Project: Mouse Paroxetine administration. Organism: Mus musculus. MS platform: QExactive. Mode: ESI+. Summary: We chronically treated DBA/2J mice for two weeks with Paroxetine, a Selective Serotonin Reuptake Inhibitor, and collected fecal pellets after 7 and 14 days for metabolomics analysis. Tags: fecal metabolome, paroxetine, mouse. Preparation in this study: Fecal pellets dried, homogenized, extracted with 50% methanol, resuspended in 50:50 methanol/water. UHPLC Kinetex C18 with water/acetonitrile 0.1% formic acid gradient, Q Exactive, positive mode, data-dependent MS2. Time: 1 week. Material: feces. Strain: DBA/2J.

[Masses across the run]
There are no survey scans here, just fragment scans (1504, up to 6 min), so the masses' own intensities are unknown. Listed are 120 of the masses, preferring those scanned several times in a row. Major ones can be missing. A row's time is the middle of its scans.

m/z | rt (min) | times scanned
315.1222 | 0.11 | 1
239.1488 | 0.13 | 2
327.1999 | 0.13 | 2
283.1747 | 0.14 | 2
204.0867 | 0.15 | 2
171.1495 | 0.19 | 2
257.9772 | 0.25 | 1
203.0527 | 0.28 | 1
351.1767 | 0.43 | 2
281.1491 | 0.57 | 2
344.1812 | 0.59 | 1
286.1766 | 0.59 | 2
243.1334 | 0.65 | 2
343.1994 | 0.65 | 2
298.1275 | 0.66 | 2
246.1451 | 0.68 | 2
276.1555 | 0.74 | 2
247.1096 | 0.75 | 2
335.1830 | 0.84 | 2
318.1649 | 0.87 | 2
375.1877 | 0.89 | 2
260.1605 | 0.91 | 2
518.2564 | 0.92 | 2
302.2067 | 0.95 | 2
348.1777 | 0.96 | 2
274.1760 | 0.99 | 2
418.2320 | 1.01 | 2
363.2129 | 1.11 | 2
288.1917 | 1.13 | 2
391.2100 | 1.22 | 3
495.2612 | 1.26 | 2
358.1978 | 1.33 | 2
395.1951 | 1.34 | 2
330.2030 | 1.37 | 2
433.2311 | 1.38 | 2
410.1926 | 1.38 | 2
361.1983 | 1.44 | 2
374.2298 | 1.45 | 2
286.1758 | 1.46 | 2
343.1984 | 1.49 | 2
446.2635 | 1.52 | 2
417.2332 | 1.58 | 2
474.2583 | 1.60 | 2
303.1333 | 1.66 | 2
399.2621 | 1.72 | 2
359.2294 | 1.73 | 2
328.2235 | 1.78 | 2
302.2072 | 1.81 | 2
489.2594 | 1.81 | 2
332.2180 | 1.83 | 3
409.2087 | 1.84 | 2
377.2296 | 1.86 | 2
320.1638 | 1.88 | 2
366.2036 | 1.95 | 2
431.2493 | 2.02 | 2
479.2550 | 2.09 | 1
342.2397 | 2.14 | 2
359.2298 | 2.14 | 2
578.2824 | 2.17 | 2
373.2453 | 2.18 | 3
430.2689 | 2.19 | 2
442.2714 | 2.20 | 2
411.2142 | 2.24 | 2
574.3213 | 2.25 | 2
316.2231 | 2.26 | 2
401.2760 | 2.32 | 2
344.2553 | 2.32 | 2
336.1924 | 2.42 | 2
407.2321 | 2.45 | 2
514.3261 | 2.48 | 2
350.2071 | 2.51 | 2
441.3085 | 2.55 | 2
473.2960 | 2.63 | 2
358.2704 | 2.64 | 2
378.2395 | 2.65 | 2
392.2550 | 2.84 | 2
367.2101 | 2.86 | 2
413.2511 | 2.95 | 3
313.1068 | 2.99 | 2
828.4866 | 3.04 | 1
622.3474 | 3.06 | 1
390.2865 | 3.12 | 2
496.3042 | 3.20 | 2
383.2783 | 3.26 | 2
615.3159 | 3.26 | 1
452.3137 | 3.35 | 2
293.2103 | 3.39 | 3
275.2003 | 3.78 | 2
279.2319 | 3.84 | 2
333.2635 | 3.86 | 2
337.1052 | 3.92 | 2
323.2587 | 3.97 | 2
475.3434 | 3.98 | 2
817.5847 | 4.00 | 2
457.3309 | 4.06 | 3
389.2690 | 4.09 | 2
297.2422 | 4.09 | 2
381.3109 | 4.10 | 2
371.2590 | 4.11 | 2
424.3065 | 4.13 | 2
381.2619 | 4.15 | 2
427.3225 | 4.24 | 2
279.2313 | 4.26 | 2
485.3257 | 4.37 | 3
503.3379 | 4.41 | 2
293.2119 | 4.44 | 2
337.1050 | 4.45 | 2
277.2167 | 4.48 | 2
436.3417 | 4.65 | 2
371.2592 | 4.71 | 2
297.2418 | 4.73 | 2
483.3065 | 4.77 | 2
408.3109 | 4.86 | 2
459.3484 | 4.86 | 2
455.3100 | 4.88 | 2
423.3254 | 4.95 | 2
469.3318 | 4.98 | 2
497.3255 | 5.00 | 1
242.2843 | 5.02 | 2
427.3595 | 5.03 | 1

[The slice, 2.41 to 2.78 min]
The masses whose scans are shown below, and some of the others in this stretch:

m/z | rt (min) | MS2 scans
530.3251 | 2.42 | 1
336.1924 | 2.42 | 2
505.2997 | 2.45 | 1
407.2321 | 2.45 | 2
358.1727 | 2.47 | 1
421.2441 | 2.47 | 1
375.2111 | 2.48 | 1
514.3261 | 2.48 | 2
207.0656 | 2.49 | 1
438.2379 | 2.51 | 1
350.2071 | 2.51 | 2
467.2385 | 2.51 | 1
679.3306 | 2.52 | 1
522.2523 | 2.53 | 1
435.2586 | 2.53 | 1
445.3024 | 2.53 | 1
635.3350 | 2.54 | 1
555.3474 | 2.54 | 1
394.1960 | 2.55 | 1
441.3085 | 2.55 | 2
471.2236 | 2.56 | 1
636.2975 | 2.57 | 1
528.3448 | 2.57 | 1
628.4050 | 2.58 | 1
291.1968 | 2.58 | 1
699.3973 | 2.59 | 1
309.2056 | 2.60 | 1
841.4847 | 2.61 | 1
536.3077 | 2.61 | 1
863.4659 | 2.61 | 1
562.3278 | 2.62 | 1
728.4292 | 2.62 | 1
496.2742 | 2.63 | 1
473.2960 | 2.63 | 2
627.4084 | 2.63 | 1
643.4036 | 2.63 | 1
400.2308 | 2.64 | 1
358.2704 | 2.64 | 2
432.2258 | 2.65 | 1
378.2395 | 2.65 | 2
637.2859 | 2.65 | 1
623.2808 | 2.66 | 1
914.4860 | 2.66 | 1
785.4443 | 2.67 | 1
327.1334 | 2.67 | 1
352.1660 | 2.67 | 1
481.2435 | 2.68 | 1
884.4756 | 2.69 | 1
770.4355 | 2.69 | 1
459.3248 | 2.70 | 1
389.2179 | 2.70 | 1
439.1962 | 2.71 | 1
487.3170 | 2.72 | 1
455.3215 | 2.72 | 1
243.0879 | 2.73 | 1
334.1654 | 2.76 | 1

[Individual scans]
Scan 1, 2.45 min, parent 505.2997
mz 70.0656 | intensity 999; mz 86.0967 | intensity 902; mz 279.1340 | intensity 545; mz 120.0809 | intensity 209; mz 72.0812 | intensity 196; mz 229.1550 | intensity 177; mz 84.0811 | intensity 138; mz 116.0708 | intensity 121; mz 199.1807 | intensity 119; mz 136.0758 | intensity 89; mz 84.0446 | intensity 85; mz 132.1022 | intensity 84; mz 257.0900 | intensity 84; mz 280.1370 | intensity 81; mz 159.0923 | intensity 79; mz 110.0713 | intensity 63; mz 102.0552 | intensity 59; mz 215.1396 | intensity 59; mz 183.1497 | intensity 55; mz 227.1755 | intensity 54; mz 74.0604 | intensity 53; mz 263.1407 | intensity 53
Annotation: Ion C26H41N4O6+, likely [M+H]+ of C26H40N4O6; structure open. This scan alone may not settle the call.

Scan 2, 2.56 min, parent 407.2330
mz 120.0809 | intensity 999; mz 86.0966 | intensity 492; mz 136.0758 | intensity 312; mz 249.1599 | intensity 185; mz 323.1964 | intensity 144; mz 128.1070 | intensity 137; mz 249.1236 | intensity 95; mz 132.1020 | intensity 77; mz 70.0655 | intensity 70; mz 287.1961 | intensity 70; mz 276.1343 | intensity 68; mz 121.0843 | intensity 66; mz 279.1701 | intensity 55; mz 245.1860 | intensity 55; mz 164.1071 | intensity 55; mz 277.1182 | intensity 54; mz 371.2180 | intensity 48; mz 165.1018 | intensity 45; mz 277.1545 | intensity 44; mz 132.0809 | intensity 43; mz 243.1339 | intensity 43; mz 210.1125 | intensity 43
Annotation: Fragments with one fitting formula: 86.0966 C5H12N+, 70.0655 C4H8N+. Commonly read as 86.0966 (leucine or isoleucine immonium), though other structures fit. Formula: undetermined. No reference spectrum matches.

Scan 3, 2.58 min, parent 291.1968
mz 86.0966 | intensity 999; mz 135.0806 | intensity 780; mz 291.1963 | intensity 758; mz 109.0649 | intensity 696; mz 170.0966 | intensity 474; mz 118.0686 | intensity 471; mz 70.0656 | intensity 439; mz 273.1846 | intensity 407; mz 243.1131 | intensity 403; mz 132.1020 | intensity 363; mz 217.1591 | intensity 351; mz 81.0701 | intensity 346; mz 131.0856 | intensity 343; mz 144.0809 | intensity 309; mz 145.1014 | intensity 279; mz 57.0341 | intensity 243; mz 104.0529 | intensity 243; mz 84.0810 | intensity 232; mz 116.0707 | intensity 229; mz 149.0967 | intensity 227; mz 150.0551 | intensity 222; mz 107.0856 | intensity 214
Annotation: Fragments with one fitting formula: 145.1014 C11H13+, 131.0856 C10H11+, 86.0966 C5H12N+, 81.0701 C6H9+, 70.0656 C4H8N+. Commonly read as 86.0966 (leucine or isoleucine immonium), 70.0656 (proline immonium), though other structures fit. Formula: undetermined. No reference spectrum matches.

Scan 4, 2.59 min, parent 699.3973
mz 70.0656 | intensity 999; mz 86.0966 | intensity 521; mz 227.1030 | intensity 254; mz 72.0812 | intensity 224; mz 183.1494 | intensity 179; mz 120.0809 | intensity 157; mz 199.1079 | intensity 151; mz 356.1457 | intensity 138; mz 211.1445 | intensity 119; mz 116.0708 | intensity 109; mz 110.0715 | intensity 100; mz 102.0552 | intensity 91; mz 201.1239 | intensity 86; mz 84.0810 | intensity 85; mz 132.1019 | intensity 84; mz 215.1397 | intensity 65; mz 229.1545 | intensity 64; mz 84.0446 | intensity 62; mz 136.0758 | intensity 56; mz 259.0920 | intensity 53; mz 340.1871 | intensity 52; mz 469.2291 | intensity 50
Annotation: Ion C32H55N6O11+, likely [M+H]+ of C32H54N6O11; structure open. This scan alone may not settle the call.

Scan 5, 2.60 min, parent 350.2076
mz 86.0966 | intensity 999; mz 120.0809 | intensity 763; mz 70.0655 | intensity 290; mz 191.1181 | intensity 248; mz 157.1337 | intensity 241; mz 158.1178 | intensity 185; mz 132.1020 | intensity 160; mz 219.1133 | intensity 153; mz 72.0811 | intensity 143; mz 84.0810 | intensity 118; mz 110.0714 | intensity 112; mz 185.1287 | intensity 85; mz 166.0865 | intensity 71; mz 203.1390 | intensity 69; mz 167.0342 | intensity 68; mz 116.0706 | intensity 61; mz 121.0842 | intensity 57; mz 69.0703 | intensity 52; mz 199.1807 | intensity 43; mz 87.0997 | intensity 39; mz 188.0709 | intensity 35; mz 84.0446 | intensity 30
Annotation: Fragment formulas: 191.1181 C11H15N2O+, 158.1178 C8H16NO2+, 157.1337 C8H17N2O+, 132.1020 C6H14NO2+, 86.0966 C5H12N+, 70.0655 C4H8N+. Ion C18H28N3O4+, likely [M+H]+ of C18H27N3O4; structure open.
Possible structures for C18H27N3O4 [M+H]+ (probability):
0.16 Ala-Phe-Leu, CC(C)CC(NC(=O)C(Cc1ccccc1)NC(=O)C(C)N)C(=O)O
0.12 Ala-Phe-Ile, CCC(C)C(NC(=O)C(Cc1ccccc1)NC(=O)C(C)N)C(=O)O
0.72 other

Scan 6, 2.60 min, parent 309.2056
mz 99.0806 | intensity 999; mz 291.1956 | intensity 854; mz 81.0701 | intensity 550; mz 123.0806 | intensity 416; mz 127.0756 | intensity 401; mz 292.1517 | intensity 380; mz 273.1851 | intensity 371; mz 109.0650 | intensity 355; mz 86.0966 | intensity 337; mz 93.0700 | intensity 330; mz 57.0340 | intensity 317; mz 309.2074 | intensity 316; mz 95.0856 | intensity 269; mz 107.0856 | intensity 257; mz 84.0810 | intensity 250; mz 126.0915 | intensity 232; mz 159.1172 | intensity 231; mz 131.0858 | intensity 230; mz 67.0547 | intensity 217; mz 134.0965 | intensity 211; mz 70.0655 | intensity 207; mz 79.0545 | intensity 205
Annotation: Losses from the precursor: H2O to 291.1956, 2 H2O to 273.1851. Fragments with one fitting formula: 95.0856 C7H11+, 93.0700 C7H9+, 86.0966 C5H12N+, 81.0701 C6H9+, 57.0340 C3H5O+. Commonly read as 86.0966 (leucine or isoleucine immonium), though other structures fit. Formula: undetermined. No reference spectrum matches.

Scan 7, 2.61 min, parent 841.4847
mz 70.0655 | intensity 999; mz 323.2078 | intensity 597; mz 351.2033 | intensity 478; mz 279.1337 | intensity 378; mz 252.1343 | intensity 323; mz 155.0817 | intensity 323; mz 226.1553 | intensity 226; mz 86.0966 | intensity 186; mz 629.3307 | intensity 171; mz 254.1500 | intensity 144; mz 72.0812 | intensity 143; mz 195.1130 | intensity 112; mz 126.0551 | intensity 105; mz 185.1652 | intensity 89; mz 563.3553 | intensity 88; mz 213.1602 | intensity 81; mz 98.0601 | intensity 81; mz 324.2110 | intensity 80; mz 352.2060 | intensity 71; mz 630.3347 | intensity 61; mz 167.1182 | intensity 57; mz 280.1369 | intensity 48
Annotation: Ion C42H65N8O10+, likely [M+H]+ of C42H64N8O10; structure open.

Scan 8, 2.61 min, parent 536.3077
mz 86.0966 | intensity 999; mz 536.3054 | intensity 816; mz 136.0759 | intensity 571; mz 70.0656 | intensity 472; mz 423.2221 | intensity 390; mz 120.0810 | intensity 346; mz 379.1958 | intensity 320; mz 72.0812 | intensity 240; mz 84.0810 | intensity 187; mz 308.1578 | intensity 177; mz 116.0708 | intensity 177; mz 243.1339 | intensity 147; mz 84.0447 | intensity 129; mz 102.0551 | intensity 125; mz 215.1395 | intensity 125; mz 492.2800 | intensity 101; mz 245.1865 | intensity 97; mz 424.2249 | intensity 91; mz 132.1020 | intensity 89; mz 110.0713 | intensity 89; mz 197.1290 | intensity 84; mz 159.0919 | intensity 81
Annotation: Best ion formula, uncertain: C26H42N5O7+. This scan alone may not settle the call.

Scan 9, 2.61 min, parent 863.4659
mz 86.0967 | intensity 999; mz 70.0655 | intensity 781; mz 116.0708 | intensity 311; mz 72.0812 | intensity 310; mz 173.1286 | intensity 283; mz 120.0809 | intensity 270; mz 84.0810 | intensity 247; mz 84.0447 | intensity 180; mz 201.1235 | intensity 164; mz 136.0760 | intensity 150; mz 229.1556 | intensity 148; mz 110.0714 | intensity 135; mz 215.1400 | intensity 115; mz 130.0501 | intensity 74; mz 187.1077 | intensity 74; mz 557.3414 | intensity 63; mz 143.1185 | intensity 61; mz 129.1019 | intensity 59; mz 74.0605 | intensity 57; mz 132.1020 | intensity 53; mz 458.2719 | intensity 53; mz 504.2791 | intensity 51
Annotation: Elutes with scan 7, and together they fit one molecule, C42H64N8O10, as [M+H]+ there and [M+Na]+ here. The ion is then C42H64N8NaO10+.

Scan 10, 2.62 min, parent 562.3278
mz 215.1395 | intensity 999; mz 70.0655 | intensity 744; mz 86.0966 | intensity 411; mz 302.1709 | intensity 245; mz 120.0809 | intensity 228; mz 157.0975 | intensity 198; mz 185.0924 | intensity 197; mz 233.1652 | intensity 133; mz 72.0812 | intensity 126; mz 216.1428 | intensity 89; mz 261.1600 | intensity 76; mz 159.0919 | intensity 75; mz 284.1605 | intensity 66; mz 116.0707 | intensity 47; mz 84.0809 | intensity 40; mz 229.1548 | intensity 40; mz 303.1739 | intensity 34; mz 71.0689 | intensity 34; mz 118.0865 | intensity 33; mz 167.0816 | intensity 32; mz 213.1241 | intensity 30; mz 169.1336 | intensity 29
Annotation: Fragments with one fitting formula: 159.0919 C10H11N2+, 86.0966 C5H12N+, 72.0812 C4H10N+, 70.0655 C4H8N+. Commonly read as 86.0966 (leucine or isoleucine immonium), 70.0655 (proline immonium), though other structures fit. Formula: undetermined. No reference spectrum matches.

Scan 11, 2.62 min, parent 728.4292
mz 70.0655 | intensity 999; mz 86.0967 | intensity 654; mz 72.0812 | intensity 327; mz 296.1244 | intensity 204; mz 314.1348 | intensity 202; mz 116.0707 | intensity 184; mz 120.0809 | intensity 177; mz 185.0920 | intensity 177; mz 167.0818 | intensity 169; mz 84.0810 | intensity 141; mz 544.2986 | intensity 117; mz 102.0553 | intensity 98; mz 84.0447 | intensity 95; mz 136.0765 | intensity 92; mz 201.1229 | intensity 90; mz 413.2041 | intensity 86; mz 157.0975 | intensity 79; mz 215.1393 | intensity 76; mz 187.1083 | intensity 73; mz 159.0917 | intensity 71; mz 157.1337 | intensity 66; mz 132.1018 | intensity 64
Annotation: Fragments with one fitting formula: 116.0707 C5H10NO2+, 86.0967 C5H12N+, 84.0810 C5H10N+, 72.0812 C4H10N+, 70.0655 C4H8N+. Commonly read as 86.0967 (leucine or isoleucine immonium), 70.0655 (proline immonium), though other structures fit. Formula: undetermined. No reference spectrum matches.

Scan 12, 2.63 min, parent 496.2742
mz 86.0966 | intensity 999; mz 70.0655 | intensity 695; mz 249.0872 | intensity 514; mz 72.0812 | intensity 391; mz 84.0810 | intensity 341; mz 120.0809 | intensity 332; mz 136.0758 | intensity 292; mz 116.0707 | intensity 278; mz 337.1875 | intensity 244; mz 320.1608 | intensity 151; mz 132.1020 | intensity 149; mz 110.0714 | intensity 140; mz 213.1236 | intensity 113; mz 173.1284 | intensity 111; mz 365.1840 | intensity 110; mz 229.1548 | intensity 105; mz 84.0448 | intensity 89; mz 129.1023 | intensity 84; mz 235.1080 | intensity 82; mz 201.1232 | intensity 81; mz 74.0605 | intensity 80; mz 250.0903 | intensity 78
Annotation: Fragments with one fitting formula: 116.0707 C5H10NO2+, 86.0966 C5H12N+, 84.0810 C5H10N+, 72.0812 C4H10N+, 70.0655 C4H8N+. Commonly read as 86.0966 (leucine or isoleucine immonium), 84.0810 (lysine or pipecolate immonium), 70.0655 (proline immonium), though other structures fit. Formula: undetermined. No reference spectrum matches.

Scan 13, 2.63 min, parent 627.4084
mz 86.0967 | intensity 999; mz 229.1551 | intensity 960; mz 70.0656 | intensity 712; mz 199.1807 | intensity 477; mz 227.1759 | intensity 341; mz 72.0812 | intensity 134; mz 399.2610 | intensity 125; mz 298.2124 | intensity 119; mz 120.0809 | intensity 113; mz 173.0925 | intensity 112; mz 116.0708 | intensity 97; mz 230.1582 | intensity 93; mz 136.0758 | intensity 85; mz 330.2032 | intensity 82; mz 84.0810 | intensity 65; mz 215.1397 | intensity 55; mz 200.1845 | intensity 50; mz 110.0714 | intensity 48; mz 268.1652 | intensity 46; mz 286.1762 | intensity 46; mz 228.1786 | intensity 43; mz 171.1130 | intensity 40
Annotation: Best ion formula, uncertain: C30H55N6O8+.

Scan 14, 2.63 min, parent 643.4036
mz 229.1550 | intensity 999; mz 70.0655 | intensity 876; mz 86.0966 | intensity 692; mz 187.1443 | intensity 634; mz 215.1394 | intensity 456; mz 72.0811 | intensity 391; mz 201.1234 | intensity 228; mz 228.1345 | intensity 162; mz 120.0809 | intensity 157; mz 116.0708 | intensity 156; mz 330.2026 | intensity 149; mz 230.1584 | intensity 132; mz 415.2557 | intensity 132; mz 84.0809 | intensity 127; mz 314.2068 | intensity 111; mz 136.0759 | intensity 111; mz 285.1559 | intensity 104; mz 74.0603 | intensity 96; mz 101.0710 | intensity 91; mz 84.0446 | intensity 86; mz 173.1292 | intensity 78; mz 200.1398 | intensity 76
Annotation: Ion C30H55N6O9+, likely [M+H]+ of C30H54N6O9; structure open.

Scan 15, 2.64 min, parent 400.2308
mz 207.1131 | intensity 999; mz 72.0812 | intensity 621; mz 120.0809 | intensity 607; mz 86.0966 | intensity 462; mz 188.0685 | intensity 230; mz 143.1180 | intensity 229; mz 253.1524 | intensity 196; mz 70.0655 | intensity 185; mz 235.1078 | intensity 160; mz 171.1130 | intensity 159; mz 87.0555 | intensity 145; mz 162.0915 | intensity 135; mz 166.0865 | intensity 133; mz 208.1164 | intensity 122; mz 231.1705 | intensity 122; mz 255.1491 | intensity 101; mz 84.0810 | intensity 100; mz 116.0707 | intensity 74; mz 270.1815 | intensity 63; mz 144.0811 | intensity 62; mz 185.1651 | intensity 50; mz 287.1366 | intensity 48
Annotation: Fragments with one fitting formula: 87.0555 C3H7N2O+, 86.0966 C5H12N+, 84.0810 C5H10N+, 72.0812 C4H10N+, 70.0655 C4H8N+. Commonly read as 86.0966 (leucine or isoleucine immonium), 70.0655 (proline immonium), though other structures fit. Formula: undetermined. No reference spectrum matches.

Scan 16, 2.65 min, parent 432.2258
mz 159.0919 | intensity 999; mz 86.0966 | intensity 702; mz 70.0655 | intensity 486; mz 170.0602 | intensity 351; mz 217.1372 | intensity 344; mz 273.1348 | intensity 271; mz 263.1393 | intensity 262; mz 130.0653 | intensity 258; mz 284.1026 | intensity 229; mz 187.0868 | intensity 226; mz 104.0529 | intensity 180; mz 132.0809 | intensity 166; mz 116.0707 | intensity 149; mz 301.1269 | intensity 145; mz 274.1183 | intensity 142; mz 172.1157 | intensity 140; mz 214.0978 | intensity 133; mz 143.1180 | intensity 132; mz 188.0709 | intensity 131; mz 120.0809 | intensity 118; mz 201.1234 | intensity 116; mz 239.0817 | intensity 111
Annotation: [M+H]+ of C21H29N5O5; a weak lead is CCC(C)C(NC(=O)C(CC(N)=O)NC(=O)C(N)Cc1c[nH]c2ccccc12)C(=O)O or something close to it. Likely class: Polypeptides.

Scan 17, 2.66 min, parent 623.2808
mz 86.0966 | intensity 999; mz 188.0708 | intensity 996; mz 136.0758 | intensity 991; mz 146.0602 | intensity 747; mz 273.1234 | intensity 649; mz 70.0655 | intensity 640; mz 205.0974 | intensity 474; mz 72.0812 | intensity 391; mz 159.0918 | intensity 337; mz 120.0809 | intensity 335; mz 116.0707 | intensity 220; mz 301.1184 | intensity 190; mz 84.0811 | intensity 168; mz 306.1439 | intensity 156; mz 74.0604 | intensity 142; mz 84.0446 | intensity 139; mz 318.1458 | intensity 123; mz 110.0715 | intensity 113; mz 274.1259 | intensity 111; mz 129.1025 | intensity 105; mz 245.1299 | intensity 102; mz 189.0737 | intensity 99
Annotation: Best ion formula, uncertain: C31H39N6O8+.

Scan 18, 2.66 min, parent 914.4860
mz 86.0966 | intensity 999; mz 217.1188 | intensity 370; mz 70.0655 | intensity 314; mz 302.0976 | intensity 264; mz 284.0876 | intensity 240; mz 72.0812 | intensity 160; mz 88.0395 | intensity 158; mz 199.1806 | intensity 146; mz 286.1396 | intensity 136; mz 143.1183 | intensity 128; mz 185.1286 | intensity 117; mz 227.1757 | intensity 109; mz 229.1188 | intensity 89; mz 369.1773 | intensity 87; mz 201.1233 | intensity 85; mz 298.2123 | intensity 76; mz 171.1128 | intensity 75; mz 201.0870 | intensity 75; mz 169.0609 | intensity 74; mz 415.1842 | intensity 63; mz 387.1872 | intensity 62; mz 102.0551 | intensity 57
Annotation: Fragments: 86.0966 C5H12N+, 70.0655 C4H8N+. Best ion formula, uncertain: C40H68N9O15+.

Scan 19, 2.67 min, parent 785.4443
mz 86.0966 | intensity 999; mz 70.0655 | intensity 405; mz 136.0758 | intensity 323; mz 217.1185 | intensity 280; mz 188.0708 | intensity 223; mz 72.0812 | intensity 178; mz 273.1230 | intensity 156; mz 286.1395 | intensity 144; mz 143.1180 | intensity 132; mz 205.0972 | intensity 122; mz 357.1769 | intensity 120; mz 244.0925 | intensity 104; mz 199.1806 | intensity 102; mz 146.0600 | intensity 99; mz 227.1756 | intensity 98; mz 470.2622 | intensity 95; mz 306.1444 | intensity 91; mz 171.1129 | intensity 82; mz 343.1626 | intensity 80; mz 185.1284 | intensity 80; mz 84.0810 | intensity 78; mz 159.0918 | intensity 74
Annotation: Fragments with one fitting formula: 159.0918 C10H11N2+, 86.0966 C5H12N+, 84.0810 C5H10N+, 72.0812 C4H10N+, 70.0655 C4H8N+. Commonly read as 86.0966 (leucine or isoleucine immonium), 70.0655 (proline immonium), though other structures fit. Formula: undetermined. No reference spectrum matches.

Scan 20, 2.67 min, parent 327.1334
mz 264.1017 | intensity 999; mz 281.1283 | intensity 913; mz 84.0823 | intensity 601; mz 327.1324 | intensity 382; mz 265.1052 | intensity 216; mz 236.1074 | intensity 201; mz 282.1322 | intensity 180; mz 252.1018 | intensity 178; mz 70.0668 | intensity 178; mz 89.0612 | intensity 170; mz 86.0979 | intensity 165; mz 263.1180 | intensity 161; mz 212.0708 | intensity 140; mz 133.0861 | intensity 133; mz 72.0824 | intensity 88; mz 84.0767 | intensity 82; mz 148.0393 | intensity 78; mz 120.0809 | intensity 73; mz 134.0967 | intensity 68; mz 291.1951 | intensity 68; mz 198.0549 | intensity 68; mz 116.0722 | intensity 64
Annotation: Losses from the precursor: CH2O2 to 281.1283, CH2O2 + H2O to 263.1180, C2H5NO2 to 252.1018. Ion C18H19N2O4+, likely [M+H]+ of C18H18N2O4; structure open.
Possible structures for C18H18N2O4 [M+H]+ (probability):
0.18 NC(CCCCN1C(=O)c2cccc3cccc(c23)C1=O)C(=O)O (in silico)
0.82 other

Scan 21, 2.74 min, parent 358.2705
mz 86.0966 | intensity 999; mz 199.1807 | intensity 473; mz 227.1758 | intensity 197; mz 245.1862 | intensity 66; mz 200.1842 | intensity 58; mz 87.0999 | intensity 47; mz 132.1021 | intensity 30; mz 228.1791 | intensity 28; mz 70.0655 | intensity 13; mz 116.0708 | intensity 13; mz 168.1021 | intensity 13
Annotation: Ion C18H36N3O4+, likely [M+H]+ of C18H35N3O4; structure open.
Possible structures for C18H35N3O4 [M+H]+ (probability):
0.15 Leu-leu-leu, CC(C)CC(N)C(=O)NC(CC(C)C)C(=O)NC(CC(C)C)C(=O)O
0.04 Ile-Ile-Ile, CCC(C)C(N)C(=O)NC(C(=O)NC(C(=O)O)C(C)CC)C(C)CC
0.81 other

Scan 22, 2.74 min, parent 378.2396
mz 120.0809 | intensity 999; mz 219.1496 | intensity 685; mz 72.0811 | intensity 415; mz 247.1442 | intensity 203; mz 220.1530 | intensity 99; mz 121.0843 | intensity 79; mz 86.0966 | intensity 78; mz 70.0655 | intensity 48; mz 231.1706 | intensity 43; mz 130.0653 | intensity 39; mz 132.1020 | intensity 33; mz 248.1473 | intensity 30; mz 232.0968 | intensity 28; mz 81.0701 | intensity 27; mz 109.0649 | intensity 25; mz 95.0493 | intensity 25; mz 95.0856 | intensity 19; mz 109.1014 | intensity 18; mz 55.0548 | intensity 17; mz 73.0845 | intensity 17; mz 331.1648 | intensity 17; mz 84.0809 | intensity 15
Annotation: [M+H]+ of C20H31N3O4; a weak lead is Phe-Leu-Val, CC(C)CC(NC(=O)C(N)Cc1ccccc1)C(=O)NC(C(=O)O)C(C)C or something close to it. Likely class: Polypeptides.

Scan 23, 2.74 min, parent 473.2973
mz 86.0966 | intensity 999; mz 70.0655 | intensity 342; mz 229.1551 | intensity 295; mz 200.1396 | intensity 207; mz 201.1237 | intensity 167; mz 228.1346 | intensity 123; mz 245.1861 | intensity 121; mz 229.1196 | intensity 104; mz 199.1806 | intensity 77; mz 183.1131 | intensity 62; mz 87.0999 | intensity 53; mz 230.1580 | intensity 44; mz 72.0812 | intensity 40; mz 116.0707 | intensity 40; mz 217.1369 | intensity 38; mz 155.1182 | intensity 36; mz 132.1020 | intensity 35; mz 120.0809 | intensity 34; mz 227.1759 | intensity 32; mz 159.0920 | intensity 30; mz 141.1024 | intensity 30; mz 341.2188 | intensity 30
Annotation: Fragment formulas: 229.1551 C11H21N2O3+, 200.1396 C9H18N3O2+, 86.0966 C5H12N+, 70.0655 C4H8N+. Best ion formula, uncertain: C22H41N4O7+.

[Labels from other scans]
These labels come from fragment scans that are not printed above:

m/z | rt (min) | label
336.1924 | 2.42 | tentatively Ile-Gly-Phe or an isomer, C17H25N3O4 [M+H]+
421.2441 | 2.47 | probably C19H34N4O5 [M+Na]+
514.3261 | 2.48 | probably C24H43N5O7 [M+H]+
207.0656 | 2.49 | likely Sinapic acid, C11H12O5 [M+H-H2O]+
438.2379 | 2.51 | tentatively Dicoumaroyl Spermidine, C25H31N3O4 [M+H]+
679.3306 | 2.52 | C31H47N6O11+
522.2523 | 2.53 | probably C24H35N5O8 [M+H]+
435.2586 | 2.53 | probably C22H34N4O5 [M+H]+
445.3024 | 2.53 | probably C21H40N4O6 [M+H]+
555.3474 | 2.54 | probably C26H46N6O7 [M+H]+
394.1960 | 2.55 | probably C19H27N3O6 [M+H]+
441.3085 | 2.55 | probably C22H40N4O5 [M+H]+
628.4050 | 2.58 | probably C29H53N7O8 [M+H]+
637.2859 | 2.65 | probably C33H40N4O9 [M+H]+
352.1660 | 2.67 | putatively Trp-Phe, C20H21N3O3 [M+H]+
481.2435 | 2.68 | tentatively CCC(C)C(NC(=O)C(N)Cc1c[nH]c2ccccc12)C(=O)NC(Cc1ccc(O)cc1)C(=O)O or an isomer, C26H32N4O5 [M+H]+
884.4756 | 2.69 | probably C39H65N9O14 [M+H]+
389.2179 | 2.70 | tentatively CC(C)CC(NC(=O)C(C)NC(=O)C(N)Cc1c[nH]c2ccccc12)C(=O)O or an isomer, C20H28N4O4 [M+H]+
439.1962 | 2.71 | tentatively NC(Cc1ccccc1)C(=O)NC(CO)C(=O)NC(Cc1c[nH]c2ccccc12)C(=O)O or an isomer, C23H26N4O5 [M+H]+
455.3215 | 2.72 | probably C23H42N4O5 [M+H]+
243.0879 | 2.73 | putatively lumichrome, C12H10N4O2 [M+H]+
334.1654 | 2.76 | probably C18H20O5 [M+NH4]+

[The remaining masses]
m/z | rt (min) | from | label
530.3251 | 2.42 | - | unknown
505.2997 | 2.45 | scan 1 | probably C26H40N4O6 [M+H]+
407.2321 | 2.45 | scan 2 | unknown
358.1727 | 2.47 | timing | probably [M+Na]+ of the molecule that gives 336.1924 (tentatively Ile-Gly-Phe or an isomer)
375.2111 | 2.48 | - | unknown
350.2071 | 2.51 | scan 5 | probably C18H27N3O4 [M+H]+
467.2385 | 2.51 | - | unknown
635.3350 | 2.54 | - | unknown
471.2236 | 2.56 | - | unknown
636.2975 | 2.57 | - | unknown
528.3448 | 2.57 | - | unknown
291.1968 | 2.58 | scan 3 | unknown
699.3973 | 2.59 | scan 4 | probably C32H54N6O11 [M+H]+
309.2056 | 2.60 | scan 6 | unknown
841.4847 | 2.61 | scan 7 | probably C42H64N8O10 [M+H]+
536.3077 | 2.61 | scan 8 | tentatively C26H42N5O7+
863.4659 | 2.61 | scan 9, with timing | probably [M+Na]+ of the molecule that gives 841.4847 (C42H64N8O10)
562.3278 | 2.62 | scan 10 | unknown
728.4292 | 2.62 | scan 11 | unknown
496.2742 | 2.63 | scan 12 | unknown
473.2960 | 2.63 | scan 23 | tentatively C22H41N4O7+
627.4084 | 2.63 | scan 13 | tentatively C30H55N6O8+
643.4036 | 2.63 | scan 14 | probably C30H54N6O9 [M+H]+
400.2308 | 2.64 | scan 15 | unknown
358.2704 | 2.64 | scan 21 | probably C18H35N3O4 [M+H]+
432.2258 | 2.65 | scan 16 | tentatively CCC(C)C(NC(=O)C(CC(N)=O)NC(=O)C(N)Cc1c[nH]c2ccccc12)C(=O)O or an isomer, C21H29N5O5 [M+H]+
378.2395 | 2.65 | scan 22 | tentatively Phe-Leu-Val or an isomer, C20H31N3O4 [M+H]+
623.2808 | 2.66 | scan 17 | tentatively C31H39N6O8+
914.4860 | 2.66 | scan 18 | tentatively C40H68N9O15+
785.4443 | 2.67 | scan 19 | unknown
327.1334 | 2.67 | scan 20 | probably C18H18N2O4 [M+H]+
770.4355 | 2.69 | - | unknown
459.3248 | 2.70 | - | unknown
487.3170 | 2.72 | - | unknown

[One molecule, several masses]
- At 2.42 min, 2 masses probably come from one molecule, tentatively Ile-Gly-Phe or an isomer (C17H25N3O4): 336.1924 [M+H]+ and 358.1727 [M+Na]+.
- At 2.61 min, 2 masses probably come from one molecule, C42H64N8O10: 841.4847 [M+H]+ and 863.4659 [M+Na]+.